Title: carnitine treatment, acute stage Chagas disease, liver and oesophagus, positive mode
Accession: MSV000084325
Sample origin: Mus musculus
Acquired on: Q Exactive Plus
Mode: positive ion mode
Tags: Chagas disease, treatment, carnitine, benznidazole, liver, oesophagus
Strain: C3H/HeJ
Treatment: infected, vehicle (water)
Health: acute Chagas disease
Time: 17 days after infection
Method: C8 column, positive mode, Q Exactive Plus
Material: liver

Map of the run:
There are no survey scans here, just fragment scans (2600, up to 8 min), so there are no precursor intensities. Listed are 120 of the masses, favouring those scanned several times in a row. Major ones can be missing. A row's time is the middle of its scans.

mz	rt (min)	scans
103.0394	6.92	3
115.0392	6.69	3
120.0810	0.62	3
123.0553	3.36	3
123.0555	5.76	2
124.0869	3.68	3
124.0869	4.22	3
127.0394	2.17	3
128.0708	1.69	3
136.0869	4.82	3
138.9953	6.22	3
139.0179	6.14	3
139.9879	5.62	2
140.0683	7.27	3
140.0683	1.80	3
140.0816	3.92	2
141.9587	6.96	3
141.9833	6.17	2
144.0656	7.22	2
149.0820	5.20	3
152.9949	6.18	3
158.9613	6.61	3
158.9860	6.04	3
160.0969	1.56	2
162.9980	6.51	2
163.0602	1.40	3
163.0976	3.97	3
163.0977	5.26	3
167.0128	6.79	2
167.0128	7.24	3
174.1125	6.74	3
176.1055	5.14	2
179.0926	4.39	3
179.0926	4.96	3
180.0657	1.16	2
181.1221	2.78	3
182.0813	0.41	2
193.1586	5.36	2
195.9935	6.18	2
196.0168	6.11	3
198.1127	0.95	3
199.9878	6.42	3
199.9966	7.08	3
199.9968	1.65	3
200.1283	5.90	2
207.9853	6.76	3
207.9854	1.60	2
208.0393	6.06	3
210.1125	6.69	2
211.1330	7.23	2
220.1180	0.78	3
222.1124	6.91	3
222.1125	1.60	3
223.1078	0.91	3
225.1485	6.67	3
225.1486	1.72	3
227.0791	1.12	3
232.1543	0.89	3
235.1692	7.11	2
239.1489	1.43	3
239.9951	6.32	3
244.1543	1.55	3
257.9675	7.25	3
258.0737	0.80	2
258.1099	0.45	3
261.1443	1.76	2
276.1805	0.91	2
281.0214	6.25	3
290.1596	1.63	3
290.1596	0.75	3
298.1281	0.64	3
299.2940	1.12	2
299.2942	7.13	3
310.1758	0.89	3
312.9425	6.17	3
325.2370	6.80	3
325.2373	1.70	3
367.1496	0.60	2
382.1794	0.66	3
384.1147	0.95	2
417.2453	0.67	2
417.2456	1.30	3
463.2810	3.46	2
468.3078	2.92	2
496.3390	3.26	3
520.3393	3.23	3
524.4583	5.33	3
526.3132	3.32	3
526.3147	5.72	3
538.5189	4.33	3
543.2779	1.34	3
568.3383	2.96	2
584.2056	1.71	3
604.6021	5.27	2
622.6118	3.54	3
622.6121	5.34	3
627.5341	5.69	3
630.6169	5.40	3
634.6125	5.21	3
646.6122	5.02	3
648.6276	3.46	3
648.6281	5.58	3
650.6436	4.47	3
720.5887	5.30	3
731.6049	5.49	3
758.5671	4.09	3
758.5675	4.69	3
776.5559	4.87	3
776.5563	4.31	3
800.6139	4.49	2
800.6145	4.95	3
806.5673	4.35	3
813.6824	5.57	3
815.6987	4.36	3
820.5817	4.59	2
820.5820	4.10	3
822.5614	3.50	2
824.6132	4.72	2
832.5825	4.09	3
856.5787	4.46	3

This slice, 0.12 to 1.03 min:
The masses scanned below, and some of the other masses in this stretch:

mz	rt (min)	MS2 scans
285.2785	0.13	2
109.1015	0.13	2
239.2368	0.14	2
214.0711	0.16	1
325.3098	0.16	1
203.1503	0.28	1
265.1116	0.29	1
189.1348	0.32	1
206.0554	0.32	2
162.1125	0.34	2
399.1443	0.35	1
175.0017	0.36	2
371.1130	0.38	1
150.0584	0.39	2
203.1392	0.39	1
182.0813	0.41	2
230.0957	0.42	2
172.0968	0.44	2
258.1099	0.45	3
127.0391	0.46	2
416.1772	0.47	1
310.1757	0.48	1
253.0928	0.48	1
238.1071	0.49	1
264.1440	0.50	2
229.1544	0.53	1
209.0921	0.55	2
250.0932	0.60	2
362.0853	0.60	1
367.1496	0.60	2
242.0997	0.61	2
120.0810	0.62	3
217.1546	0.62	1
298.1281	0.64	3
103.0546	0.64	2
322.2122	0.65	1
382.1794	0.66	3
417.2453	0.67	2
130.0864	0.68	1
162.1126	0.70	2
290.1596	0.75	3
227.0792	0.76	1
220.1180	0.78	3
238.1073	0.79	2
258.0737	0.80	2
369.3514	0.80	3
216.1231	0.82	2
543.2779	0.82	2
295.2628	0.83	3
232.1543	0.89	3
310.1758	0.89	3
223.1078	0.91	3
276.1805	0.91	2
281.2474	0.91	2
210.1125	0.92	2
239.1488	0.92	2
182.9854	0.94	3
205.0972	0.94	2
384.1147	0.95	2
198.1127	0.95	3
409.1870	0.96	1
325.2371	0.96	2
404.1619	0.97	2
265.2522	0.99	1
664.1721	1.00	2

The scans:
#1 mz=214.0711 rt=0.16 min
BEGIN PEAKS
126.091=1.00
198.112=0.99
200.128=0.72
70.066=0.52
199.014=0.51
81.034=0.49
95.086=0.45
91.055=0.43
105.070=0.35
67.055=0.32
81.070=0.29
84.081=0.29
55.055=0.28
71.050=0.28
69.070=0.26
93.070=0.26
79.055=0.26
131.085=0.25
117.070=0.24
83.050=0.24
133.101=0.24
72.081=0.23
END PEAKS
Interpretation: By mass alone: 84.081 C5H10N+, 83.050 C5H7O+, 81.070 C6H9+, 81.034 C5H5O+, 79.055 C6H7+, 72.081 C4H10N+, 71.050 C4H7O+, 70.066 C4H8N+, 69.070 C5H9+, 67.055 C5H7+, 55.055 C4H7+. Commonly read as 84.081 (lysine or pipecolate immonium), 70.066 (proline immonium), though other structures fit.

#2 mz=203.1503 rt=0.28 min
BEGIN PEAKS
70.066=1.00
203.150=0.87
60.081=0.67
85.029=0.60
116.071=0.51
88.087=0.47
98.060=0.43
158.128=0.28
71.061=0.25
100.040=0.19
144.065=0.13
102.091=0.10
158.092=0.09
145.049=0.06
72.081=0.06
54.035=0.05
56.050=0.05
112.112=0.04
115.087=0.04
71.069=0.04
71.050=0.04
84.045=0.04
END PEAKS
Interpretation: Ion C8H19N4O2+, likely [M+H]+ of C8H18N4O2; structure open.
Peak assignments: m/z 203.150 precursor | m/z 158.128 C7H16N3O+ | m/z 158.092 C6H12N3O2+ | m/z 116.071 C5H10NO2+ | m/z 115.087 C5H11N2O+ | m/z 112.112 C7H14N+ | m/z 102.091 C5H12NO+ | m/z 100.040 C4H6NO2+ | m/z 98.060 C5H8NO+ | m/z 88.087 C3H10N3+ | m/z 85.029 C4H5O2+ | m/z 72.081 C4H10N+ | m/z 71.061 C3H7N2+ | m/z 71.050 C4H7O+ | m/z 70.066 C4H8N+ | m/z 60.081 C3H10N+ | m/z 56.050 C3H6N+ | m/z 54.035 C3H4N+
Possible structures for C8H18N4O2 [M+H]+ (probability): Symmetric dimethylarginine, CN=C(NC)NCCCC(N)C(=O)O, p=0.41 | other, p=0.59

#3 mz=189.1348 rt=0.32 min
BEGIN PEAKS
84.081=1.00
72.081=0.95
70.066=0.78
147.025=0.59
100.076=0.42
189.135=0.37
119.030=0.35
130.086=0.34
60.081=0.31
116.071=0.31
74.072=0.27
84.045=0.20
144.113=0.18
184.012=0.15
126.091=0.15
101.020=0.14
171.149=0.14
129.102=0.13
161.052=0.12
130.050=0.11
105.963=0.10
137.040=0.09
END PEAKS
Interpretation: The ion is C7H17N4O2+. Class: Carboxylic acids and derivatives.
Peak assignments: m/z 189.135 precursor | m/z 144.113 C6H14N3O+ | m/z 130.086 C6H12NO2+ | m/z 129.102 C6H13N2O+ | m/z 116.071 C5H10NO2+ | m/z 100.076 C5H10NO+ | m/z 84.081 C5H10N+ | m/z 84.045 C4H6NO+ | m/z 72.081 C4H10N+ | m/z 70.066 C4H8N+ | m/z 60.081 C3H10N+

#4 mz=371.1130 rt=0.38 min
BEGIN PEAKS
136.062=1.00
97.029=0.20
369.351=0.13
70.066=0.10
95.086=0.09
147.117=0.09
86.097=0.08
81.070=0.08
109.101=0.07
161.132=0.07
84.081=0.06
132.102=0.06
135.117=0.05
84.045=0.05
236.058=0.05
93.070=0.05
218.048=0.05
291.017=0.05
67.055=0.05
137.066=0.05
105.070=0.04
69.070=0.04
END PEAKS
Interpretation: By mass alone: 161.132 C12H17+, 147.117 C11H15+, 135.117 C10H15+, 109.101 C8H13+, 97.029 C5H5O2+, 95.086 C7H11+, 86.097 C5H12N+, 84.081 C5H10N+, 84.045 C4H6NO+, 81.070 C6H9+, 70.066 C4H8N+.

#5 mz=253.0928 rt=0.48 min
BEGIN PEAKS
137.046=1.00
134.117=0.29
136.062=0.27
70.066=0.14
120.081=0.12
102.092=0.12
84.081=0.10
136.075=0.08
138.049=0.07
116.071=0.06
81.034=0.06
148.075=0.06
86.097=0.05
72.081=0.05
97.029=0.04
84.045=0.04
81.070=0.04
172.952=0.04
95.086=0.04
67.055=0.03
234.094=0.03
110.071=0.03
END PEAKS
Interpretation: Ion C10H13N4O4+, likely [M+H]+ of C10H12N4O4; structure open.
Peak assignments: m/z 148.075 C9H10NO+ | m/z 137.046 C5H5N4O+ | m/z 136.075 C8H10NO+ | m/z 136.062 C4H10NO4+ | m/z 120.081 C8H10N+ | m/z 116.071 C5H10NO2+ | m/z 97.029 C5H5O2+ | m/z 84.081 C5H10N+ | m/z 81.034 C5H5O+ | m/z 72.081 C4H10N+ | m/z 70.066 C4H8N+
Possible structures for C10H12N4O4 [M+H]+ (probability): Deoxyinosine, O=c1[nH]cnc2c1ncn2C1CC(O)C(CO)O1, p=0.22 | other, p=0.78

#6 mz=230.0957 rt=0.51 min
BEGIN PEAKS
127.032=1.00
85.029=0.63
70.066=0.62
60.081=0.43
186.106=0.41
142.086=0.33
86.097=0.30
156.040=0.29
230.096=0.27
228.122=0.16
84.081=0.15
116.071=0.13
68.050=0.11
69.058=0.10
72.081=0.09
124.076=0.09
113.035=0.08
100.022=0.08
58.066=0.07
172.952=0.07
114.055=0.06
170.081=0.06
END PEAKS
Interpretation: The ion is C9H16N3O2S+. Class: Carboxylic acids and derivatives.
Peak assignments: m/z 230.096 precursor | m/z 186.106 C8H16N3S+ | m/z 142.086 C7H12NO2+ | m/z 127.032 C5H7N2S+ | m/z 124.076 C7H10NO+ | m/z 116.071 C5H10NO2+ | m/z 114.055 C5H8NO2+ | m/z 113.035 C4H5N2O2+ | m/z 100.022 C4H6NS+ | m/z 86.097 C5H12N+ | m/z 85.029 C4H5O2+ | m/z 84.081 C5H10N+ | m/z 72.081 C4H10N+ | m/z 70.066 C4H8N+ | m/z 68.050 C4H6N+ | m/z 60.081 C3H10N+ | m/z 58.066 C3H8N+

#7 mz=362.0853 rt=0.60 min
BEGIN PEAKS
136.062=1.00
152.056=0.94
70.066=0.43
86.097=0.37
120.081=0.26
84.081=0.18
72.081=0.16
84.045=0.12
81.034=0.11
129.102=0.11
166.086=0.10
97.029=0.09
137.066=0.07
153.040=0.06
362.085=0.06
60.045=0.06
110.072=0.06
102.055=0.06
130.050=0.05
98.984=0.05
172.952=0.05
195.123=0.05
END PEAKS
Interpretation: Ion C11H17N5O7P+, likely [M+H]+ of C11H16N5O7P; structure open.
Peak assignments: m/z 362.085 precursor | m/z 130.050 C5H8NO3+ | m/z 129.102 C6H13N2O+ | m/z 120.081 C8H10N+ | m/z 110.072 C5H8N3+ | m/z 102.055 C4H8NO2+ | m/z 98.984 H4O4P+ | m/z 97.029 C5H5O2+ | m/z 86.097 C5H12N+ | m/z 84.081 C5H10N+ | m/z 84.045 C4H6NO+ | m/z 81.034 C5H5O+ | m/z 72.081 C4H10N+ | m/z 70.066 C4H8N+ | m/z 60.045 C2H6NO+
Possible structures for C11H16N5O7P [M+H]+ (probability): COP(=O)(O)OCC1OC(n2cnc3c(N)ncnc32)C(O)C1O, p=0.47 | COP(=O)(O)OC1C(CO)OC(n2cnc3c(N)ncnc32)C1O, p=0.03 | other, p=0.50

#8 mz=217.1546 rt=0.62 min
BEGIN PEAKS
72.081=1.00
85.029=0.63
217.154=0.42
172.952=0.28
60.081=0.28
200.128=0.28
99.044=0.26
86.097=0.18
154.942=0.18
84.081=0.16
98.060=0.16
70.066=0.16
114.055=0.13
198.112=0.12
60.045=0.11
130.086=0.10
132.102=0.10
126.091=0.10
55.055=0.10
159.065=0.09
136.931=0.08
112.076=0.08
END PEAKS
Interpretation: Best ion formula, uncertain: C10H21N2O3+.
Peak assignments: m/z 217.154 precursor | m/z 200.128 C10H18NO3+ | m/z 132.102 C6H14NO2+ | m/z 130.086 C6H12NO2+ | m/z 126.091 C7H12NO+ | m/z 114.055 C5H8NO2+ | m/z 112.076 C6H10NO+ | m/z 99.044 C5H7O2+ | m/z 98.060 C5H8NO+ | m/z 86.097 C5H12N+ | m/z 85.029 C4H5O2+ | m/z 84.081 C5H10N+ | m/z 72.081 C4H10N+ | m/z 70.066 C4H8N+ | m/z 60.081 C3H10N+ | m/z 60.045 C2H6NO+ | m/z 55.055 C4H7+

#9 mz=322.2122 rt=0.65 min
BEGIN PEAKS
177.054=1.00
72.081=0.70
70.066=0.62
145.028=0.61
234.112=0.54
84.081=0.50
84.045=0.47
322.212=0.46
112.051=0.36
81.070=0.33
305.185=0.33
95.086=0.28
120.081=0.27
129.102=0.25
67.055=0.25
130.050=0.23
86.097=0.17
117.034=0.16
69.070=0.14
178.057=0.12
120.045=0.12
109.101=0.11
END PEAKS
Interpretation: Ion C17H28N3O3+, likely [M+H]+ of C17H27N3O3; structure open.
Peak assignments: m/z 322.212 precursor | m/z 305.185 C17H25N2O3+ | m/z 234.112 C13H16NO3+ | m/z 177.054 C10H9O3+ | m/z 145.028 C9H5O2+ | m/z 130.050 C5H8NO3+ | m/z 129.102 C6H13N2O+ | m/z 120.081 C8H10N+ | m/z 120.045 C7H6NO+ | m/z 117.034 C8H5O+ | m/z 112.051 C4H6N3O+ | m/z 109.101 C8H13+ | m/z 95.086 C7H11+ | m/z 86.097 C5H12N+ | m/z 84.081 C5H10N+ | m/z 84.045 C4H6NO+ | m/z 81.070 C6H9+ | m/z 72.081 C4H10N+ | m/z 70.066 C4H8N+ | m/z 69.070 C5H9+ | m/z 67.055 C5H7+
Possible structures for C17H27N3O3 [M+H]+ (probability): COc1cc(C=CC(=O)NCCCCNCCCN)ccc1O, p=0.26 | COc1cc(C=CC(=O)NCCCNCCCCN)ccc1O (in silico), p=0.11 | other, p=0.63

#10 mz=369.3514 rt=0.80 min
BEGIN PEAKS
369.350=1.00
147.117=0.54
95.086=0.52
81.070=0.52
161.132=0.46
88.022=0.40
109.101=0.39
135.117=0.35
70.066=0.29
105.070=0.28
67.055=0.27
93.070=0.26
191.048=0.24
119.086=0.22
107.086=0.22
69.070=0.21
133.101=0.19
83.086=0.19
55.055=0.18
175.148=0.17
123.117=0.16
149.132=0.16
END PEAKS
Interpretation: By mass alone: 161.132 C12H17+, 149.132 C11H17+, 147.117 C11H15+, 135.117 C10H15+, 133.101 C10H13+, 123.117 C9H15+, 119.086 C9H11+, 109.101 C8H13+, 107.086 C8H11+, 105.070 C8H9+, 95.086 C7H11+, 93.070 C7H9+, 83.086 C6H11+, 81.070 C6H9+, 70.066 C4H8N+, 69.070 C5H9+, 67.055 C5H7+, 55.055 C4H7+. Commonly read as 70.066 (proline immonium), though other structures fit.

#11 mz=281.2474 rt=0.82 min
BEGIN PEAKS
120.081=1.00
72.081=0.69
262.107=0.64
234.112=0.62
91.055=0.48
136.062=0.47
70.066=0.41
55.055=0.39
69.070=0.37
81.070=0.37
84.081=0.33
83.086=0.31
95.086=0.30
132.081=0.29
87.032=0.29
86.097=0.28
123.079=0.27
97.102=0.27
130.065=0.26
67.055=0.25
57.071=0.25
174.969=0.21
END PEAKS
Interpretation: By mass alone: 97.102 C7H13+, 95.086 C7H11+, 83.086 C6H11+, 81.070 C6H9+, 72.081 C4H10N+, 70.066 C4H8N+, 69.070 C5H9+, 67.055 C5H7+, 57.071 C4H9+, 55.055 C4H7+. Commonly read as 70.066 (proline immonium), though other structures fit.

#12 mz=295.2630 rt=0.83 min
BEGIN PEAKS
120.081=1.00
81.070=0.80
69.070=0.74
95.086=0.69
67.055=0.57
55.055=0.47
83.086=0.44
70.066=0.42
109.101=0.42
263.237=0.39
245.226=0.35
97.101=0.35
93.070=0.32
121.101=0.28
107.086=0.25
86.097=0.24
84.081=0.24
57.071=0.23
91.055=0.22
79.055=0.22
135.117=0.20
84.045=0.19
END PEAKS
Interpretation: By mass alone: 135.117 C10H15+, 121.101 C9H13+, 109.101 C8H13+, 107.086 C8H11+, 97.101 C7H13+, 95.086 C7H11+, 93.070 C7H9+, 91.055 C7H7+, 86.097 C5H12N+, 84.081 C5H10N+, 84.045 C4H6NO+, 83.086 C6H11+, 81.070 C6H9+, 79.055 C6H7+, 70.066 C4H8N+, 69.070 C5H9+, 67.055 C5H7+, 57.071 C4H9+, 55.055 C4H7+. Commonly read as 91.055 (benzyl or tropylium), 86.097 (leucine or isoleucine immonium), 84.081 (lysine or pipecolate immonium), though other structures fit.

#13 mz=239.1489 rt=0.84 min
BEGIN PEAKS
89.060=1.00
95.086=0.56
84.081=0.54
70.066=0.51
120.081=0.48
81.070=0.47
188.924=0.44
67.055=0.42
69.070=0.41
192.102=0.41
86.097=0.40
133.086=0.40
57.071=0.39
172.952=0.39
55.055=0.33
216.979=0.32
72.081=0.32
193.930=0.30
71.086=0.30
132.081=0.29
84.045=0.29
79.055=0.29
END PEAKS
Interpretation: By mass alone: 132.081 C9H10N+, 120.081 C8H10N+, 89.060 C4H9O2+, 86.097 C5H12N+, 84.081 C5H10N+, 84.045 C4H6NO+, 79.055 C6H7+, 72.081 C4H10N+, 71.086 C5H11+, 70.066 C4H8N+, 69.070 C5H9+, 67.055 C5H7+, 57.071 C4H9+, 55.055 C4H7+. Commonly read as 120.081 (phenylalanine immonium), 89.060 (polyethylene glycol unit), 86.097 (leucine or isoleucine immonium), though other structures fit.

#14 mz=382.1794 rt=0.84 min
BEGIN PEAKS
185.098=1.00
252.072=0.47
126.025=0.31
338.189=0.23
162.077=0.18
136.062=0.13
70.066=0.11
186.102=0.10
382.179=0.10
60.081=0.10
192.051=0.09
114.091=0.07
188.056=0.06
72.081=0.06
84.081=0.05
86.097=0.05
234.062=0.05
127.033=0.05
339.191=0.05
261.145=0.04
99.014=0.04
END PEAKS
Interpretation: Reads as metal adduct ion.

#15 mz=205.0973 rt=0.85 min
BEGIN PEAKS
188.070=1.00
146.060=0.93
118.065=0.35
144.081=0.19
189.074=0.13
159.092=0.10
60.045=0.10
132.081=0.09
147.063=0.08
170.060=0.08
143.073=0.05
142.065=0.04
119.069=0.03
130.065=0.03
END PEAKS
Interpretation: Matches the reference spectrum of Tryptophan. Formula C11H12N2O2, ion [M+H]+, structure NC(Cc1c[nH]c2ccccc12)C(=O)O.
Peak assignments: m/z 188.070 C11H10NO2+ | m/z 170.060 C11H8NO+ | m/z 159.092 C10H11N2+ tryptophan immonium | m/z 146.060 C9H8NO+ | m/z 144.081 C10H10N+ | m/z 142.065 C10H8N+ | m/z 132.081 C9H10N+ | m/z 130.065 C9H8N+ indolylmethyl (quinolinium) | m/z 118.065 C8H8N+

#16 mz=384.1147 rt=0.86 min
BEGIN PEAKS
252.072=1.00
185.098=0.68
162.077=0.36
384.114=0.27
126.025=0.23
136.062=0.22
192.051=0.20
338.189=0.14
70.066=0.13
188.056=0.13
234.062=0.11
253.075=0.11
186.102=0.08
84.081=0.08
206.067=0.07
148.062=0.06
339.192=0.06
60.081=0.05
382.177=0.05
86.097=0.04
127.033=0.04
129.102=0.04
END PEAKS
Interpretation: Likely S-N6-succinyladenosine, O=C(O)CC(Nc1ncnc2c1ncn2C1OC(CO)C(O)C1O)C(=O)O (C14H17N5O8, [M+H]+).
Peak assignments: m/z 384.114 precursor | m/z 86.097 C5H12N+ | m/z 84.081 C5H10N+ | m/z 70.066 C4H8N+ | m/z 60.081 C3H10N+
Possible structures for C14H17N5O8 [M+H]+ (probability): S-N6-succinyladenosine, O=C(O)CC(Nc1ncnc2c1ncn2C1OC(CO)C(O)C1O)C(=O)O, p=0.75 | other, p=0.25

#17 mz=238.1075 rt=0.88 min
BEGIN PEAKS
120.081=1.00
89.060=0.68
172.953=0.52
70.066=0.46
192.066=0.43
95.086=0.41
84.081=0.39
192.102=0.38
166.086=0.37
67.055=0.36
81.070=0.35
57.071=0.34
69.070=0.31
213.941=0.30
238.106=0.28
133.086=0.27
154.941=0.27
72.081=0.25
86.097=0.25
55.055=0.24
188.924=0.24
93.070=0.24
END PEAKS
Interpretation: Best ion formula, uncertain: C12H16NO4+.
Peak assignments: m/z 238.106 precursor | m/z 192.102 C11H14NO2+ | m/z 192.066 C10H10NO3+ | m/z 166.086 C9H12NO2+ | m/z 133.086 C6H13O3+ | m/z 120.081 C8H10N+ | m/z 95.086 C7H11+ | m/z 93.070 C7H9+ | m/z 89.060 C4H9O2+ | m/z 86.097 C5H12N+ | m/z 84.081 C5H10N+ | m/z 81.070 C6H9+ | m/z 72.081 C4H10N+ | m/z 70.066 C4H8N+ | m/z 69.070 C5H9+ | m/z 67.055 C5H7+ | m/z 57.071 C4H9+ | m/z 55.055 C4H7+

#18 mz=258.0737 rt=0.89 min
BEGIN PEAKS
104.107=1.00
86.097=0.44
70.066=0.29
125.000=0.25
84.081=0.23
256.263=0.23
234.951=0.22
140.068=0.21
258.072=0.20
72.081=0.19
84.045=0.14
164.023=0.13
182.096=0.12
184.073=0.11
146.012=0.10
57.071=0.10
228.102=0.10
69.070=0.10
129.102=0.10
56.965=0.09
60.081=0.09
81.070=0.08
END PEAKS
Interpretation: The ion is C12H13NNaO4+. This ion alone may not settle the call.

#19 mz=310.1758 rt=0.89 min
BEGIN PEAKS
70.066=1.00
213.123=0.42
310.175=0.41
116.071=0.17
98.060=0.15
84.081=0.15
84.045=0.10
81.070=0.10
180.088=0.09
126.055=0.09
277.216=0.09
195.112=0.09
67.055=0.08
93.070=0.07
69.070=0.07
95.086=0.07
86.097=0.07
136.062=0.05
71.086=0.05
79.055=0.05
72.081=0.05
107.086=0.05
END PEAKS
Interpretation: Likely Pro-Pro-Pro, O=C(O)C1CCCN1C(=O)C1CCCN1C(=O)C1CCCN1 or a close isomer (C15H23N3O4, [M+H]+). Class: Polypeptides.
Peak assignments: m/z 310.175 precursor | m/z 213.123 C10H17N2O3+ | m/z 195.112 C10H15N2O2+ | m/z 126.055 C6H8NO2+ | m/z 116.071 C5H10NO2+ | m/z 107.086 C8H11+ | m/z 98.060 C5H8NO+ | m/z 95.086 C7H11+ | m/z 93.070 C7H9+ | m/z 86.097 C5H12N+ | m/z 84.081 C5H10N+ | m/z 84.045 C4H6NO+ | m/z 81.070 C6H9+ | m/z 79.055 C6H7+ | m/z 72.081 C4H10N+ | m/z 71.086 C5H11+ | m/z 70.066 C4H8N+ | m/z 69.070 C5H9+ | m/z 67.055 C5H7+

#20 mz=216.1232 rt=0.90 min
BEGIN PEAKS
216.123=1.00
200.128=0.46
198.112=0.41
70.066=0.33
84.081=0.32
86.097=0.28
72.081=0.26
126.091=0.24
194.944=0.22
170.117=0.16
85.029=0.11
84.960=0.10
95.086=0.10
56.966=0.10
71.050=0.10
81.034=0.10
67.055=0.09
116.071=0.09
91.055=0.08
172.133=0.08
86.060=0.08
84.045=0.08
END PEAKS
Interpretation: Ion C10H18NO4+, likely [M+H]+ of C10H17NO4; structure open.
Peak assignments: m/z 216.123 precursor | m/z 198.112 C10H16NO3+ | m/z 172.133 C9H18NO2+ | m/z 170.117 C9H16NO2+ | m/z 126.091 C7H12NO+ | m/z 116.071 C5H10NO2+ | m/z 95.086 C7H11+ | m/z 91.055 C7H7+ | m/z 86.097 C5H12N+ | m/z 86.060 C4H8NO+ | m/z 85.029 C4H5O2+ | m/z 84.081 C5H10N+ | m/z 84.045 C4H6NO+ | m/z 81.034 C5H5O+ | m/z 72.081 C4H10N+ | m/z 71.050 C4H7O+ | m/z 70.066 C4H8N+ | m/z 67.055 C5H7+
Possible structures for C10H17NO4 [M+H]+ (probability): 1-(2-hydroxy-3-methylbutanoyl)pyrrolidine-2-carboxylic acid, CC(C)C(O)C(=O)N1CCCC1C(=O)O, p=0.07 | 3-methyl-2-(4-oxopentanoylamino)butanoic acid, CC(=O)CCC(=O)NC(C(=O)O)C(C)C, p=0.03 | other, p=0.90

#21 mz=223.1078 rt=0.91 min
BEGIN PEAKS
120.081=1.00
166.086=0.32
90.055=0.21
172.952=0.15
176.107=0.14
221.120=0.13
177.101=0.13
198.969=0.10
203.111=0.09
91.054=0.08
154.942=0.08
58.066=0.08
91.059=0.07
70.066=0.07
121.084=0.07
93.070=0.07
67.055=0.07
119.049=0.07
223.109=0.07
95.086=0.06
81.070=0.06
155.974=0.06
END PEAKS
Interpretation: Tentatively Glycyl-phenylalanine, NCC(=O)NC(Cc1ccccc1)C(=O)O or a related isomer (C11H14N2O3, [M+H]+).
Peak assignments: m/z 223.109 precursor | m/z 166.086 C9H12NO2+ | m/z 120.081 C8H10N+ | m/z 119.049 C8H7O+ | m/z 95.086 C7H11+ | m/z 93.070 C7H9+ | m/z 91.054 C7H7+ | m/z 90.055 C3H8NO2+ | m/z 81.070 C6H9+ | m/z 70.066 C4H8N+ | m/z 67.055 C5H7+ | m/z 58.066 C3H8N+

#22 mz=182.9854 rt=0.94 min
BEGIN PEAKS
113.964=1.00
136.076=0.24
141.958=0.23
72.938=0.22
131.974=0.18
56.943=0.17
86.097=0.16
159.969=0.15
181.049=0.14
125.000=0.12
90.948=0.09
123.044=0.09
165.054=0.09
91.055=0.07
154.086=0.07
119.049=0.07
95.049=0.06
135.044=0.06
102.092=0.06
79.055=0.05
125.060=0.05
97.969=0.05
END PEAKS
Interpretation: Reads as iron adduct ion (FeC5H7N2O2+).

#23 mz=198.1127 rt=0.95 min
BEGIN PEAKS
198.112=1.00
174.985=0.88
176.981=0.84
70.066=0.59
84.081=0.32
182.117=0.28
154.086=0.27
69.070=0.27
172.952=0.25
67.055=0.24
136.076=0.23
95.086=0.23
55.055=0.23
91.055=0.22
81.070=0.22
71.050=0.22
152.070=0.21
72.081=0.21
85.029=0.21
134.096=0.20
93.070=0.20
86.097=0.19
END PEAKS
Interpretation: The ion is C10H16NO3+.
Peak assignments: m/z 198.112 precursor | m/z 154.086 C8H12NO2+ | m/z 152.070 C8H10NO2+ | m/z 136.076 C8H10NO+ | m/z 134.096 C9H12N+ | m/z 95.086 C7H11+ | m/z 93.070 C7H9+ | m/z 91.055 C7H7+ | m/z 86.097 C5H12N+ | m/z 85.029 C4H5O2+ | m/z 84.081 C5H10N+ | m/z 81.070 C6H9+ | m/z 72.081 C4H10N+ | m/z 71.050 C4H7O+ | m/z 70.066 C4H8N+ | m/z 69.070 C5H9+ | m/z 67.055 C5H7+ | m/z 55.055 C4H7+
Possible structures for C10H12O3 [M+NH4]+ (probability): Coniferyl alcohol, COc1cc(C=CCO)ccc1O, p=0.11 | other, p=0.89

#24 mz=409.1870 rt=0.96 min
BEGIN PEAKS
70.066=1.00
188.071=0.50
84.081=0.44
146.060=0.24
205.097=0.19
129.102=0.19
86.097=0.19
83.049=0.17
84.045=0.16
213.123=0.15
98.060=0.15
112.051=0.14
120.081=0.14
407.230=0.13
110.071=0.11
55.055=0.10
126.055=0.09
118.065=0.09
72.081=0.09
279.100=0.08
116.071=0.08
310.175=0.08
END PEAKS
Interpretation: Elutes with scan 15, and the two masses fit one molecule, C11H12N2O2, as [M+H]+ there and [2M+H]+ here. So this ion is probably C22H25N4O4+.
Peak assignments: m/z 213.123 C10H17N2O3+ | m/z 205.097 C11H13N2O2+ | m/z 188.071 C11H10NO2+ | m/z 146.060 C9H8NO+ | m/z 129.102 C6H13N2O+ | m/z 126.055 C6H8NO2+ | m/z 120.081 C8H10N+ | m/z 118.065 C8H8N+ | m/z 116.071 C5H10NO2+ | m/z 112.051 C4H6N3O+ | m/z 110.071 C5H8N3+ | m/z 98.060 C5H8NO+ | m/z 86.097 C5H12N+ | m/z 84.081 C5H10N+ | m/z 84.045 C4H6NO+ | m/z 83.049 C5H7O+ | m/z 72.081 C4H10N+ | m/z 70.066 C4H8N+ | m/z 55.055 C4H7+

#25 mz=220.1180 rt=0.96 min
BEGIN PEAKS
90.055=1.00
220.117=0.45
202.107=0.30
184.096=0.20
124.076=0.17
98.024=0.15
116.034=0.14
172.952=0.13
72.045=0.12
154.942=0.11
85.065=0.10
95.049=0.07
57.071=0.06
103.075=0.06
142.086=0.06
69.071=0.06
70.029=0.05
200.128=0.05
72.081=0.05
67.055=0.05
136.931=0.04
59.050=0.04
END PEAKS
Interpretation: C9H17NO5, seen as [M+H]+. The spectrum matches pantothenic acid, CC(C)(CO)C(O)C(=O)NCCC(=O)O (MSI level 2).
Peak assignments: m/z 220.117 precursor | m/z 202.107 C9H16NO4+ | m/z 184.096 C9H14NO3+ | m/z 142.086 C7H12NO2+ | m/z 124.076 C7H10NO+ | m/z 116.034 C4H6NO3+ | m/z 103.075 C5H11O2+ | m/z 98.024 C4H4NO2+ | m/z 95.049 C6H7O+ | m/z 90.055 C3H8NO2+ | m/z 85.065 C5H9O+ | m/z 72.045 C3H6NO+ | m/z 70.029 C3H4NO+ | m/z 69.071 C5H9+ | m/z 67.055 C5H7+ | m/z 59.050 C3H7O+ | m/z 57.071 C4H9+

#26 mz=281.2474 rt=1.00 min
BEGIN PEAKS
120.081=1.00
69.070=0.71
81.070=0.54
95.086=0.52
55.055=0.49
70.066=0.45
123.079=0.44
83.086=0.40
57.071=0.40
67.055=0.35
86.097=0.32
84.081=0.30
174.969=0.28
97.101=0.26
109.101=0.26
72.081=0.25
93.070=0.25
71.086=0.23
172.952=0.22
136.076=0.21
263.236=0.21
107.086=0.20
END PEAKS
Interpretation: By mass alone: 109.101 C8H13+, 107.086 C8H11+, 97.101 C7H13+, 95.086 C7H11+, 93.070 C7H9+, 83.086 C6H11+, 81.070 C6H9+, 72.081 C4H10N+, 71.086 C5H11+, 70.066 C4H8N+, 69.070 C5H9+, 67.055 C5H7+, 57.071 C4H9+, 55.055 C4H7+. Commonly read as 70.066 (proline immonium), though other structures fit.

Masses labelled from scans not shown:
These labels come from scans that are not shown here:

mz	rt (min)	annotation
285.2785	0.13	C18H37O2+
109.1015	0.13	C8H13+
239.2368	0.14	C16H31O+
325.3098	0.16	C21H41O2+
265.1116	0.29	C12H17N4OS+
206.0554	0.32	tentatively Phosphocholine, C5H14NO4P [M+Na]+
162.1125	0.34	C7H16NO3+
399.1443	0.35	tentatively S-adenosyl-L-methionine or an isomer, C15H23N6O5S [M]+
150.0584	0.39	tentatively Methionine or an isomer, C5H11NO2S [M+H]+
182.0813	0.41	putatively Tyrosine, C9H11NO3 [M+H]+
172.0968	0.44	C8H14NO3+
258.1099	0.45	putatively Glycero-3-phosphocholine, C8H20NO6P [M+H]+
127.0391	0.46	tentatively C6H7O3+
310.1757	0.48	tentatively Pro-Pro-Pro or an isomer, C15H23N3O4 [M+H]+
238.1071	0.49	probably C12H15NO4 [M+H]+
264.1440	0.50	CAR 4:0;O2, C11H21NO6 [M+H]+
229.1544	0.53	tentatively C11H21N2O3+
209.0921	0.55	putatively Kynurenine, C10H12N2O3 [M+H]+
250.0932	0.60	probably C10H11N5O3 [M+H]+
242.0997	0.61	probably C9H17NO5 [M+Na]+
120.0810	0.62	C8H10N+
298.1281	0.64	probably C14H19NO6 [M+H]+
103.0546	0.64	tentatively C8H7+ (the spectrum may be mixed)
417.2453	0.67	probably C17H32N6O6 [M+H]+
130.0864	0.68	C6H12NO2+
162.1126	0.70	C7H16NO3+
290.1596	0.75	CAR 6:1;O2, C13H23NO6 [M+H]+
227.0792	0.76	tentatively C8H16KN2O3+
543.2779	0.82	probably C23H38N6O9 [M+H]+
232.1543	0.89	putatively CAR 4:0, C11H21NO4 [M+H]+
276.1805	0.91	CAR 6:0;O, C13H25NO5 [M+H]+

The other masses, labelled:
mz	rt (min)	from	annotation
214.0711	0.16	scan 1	unlabelled
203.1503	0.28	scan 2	probably C8H18N4O2 [M+H]+
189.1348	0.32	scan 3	C7H17N4O2+
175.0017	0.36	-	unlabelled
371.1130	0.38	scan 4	unlabelled
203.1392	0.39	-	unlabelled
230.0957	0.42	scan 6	C9H16N3O2S+
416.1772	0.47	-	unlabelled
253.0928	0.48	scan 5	probably C10H12N4O4 [M+H]+
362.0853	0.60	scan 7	probably C11H16N5O7P [M+H]+
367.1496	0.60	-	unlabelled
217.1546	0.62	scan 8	tentatively C10H21N2O3+
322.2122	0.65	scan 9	probably C17H27N3O3 [M+H]+
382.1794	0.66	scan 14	probably a metal adduct ion
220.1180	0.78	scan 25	putatively pantothenic acid, C9H17NO5 [M+H]+
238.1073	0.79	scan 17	tentatively C12H16NO4+
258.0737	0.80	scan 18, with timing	probably C12H13NNaO4+, though it may just be [M+K]+ of the molecule that gives 220.1180 (putatively pantothenic acid)
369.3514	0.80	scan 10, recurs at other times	unlabelled (perhaps background, or a peak's tail)
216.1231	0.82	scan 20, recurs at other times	probably C10H17NO4 [M+H]+ (perhaps background, or a peak's tail)
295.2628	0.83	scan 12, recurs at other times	unlabelled (perhaps background, or a peak's tail)
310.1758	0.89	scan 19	likely Pro-Pro-Pro or an isomer, C15H23N3O4 [M+H]+
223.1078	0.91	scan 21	tentatively Glycyl-phenylalanine or an isomer, C11H14N2O3 [M+H]+
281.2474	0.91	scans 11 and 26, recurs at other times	unlabelled (perhaps background, or a peak's tail)
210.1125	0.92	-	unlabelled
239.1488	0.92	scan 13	unlabelled
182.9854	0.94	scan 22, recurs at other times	probably an iron adduct ion (perhaps background, or a peak's tail)
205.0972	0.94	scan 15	putatively Tryptophan, C11H12N2O2 [M+H]+
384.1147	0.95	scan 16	likely S-N6-succinyladenosine, C14H17N5O8 [M+H]+
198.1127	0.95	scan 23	C10H16NO3+
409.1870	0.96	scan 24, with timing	probably [2M+H]+ of the molecule that gives 205.0972 (putatively Tryptophan)
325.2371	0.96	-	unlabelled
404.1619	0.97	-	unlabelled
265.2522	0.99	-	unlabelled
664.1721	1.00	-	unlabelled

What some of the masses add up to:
- At 0.94 min, 2 masses probably come from one molecule, putatively Tryptophan (C11H12N2O2): 205.0972 [M+H]+ and 409.1870 [2M+H]+.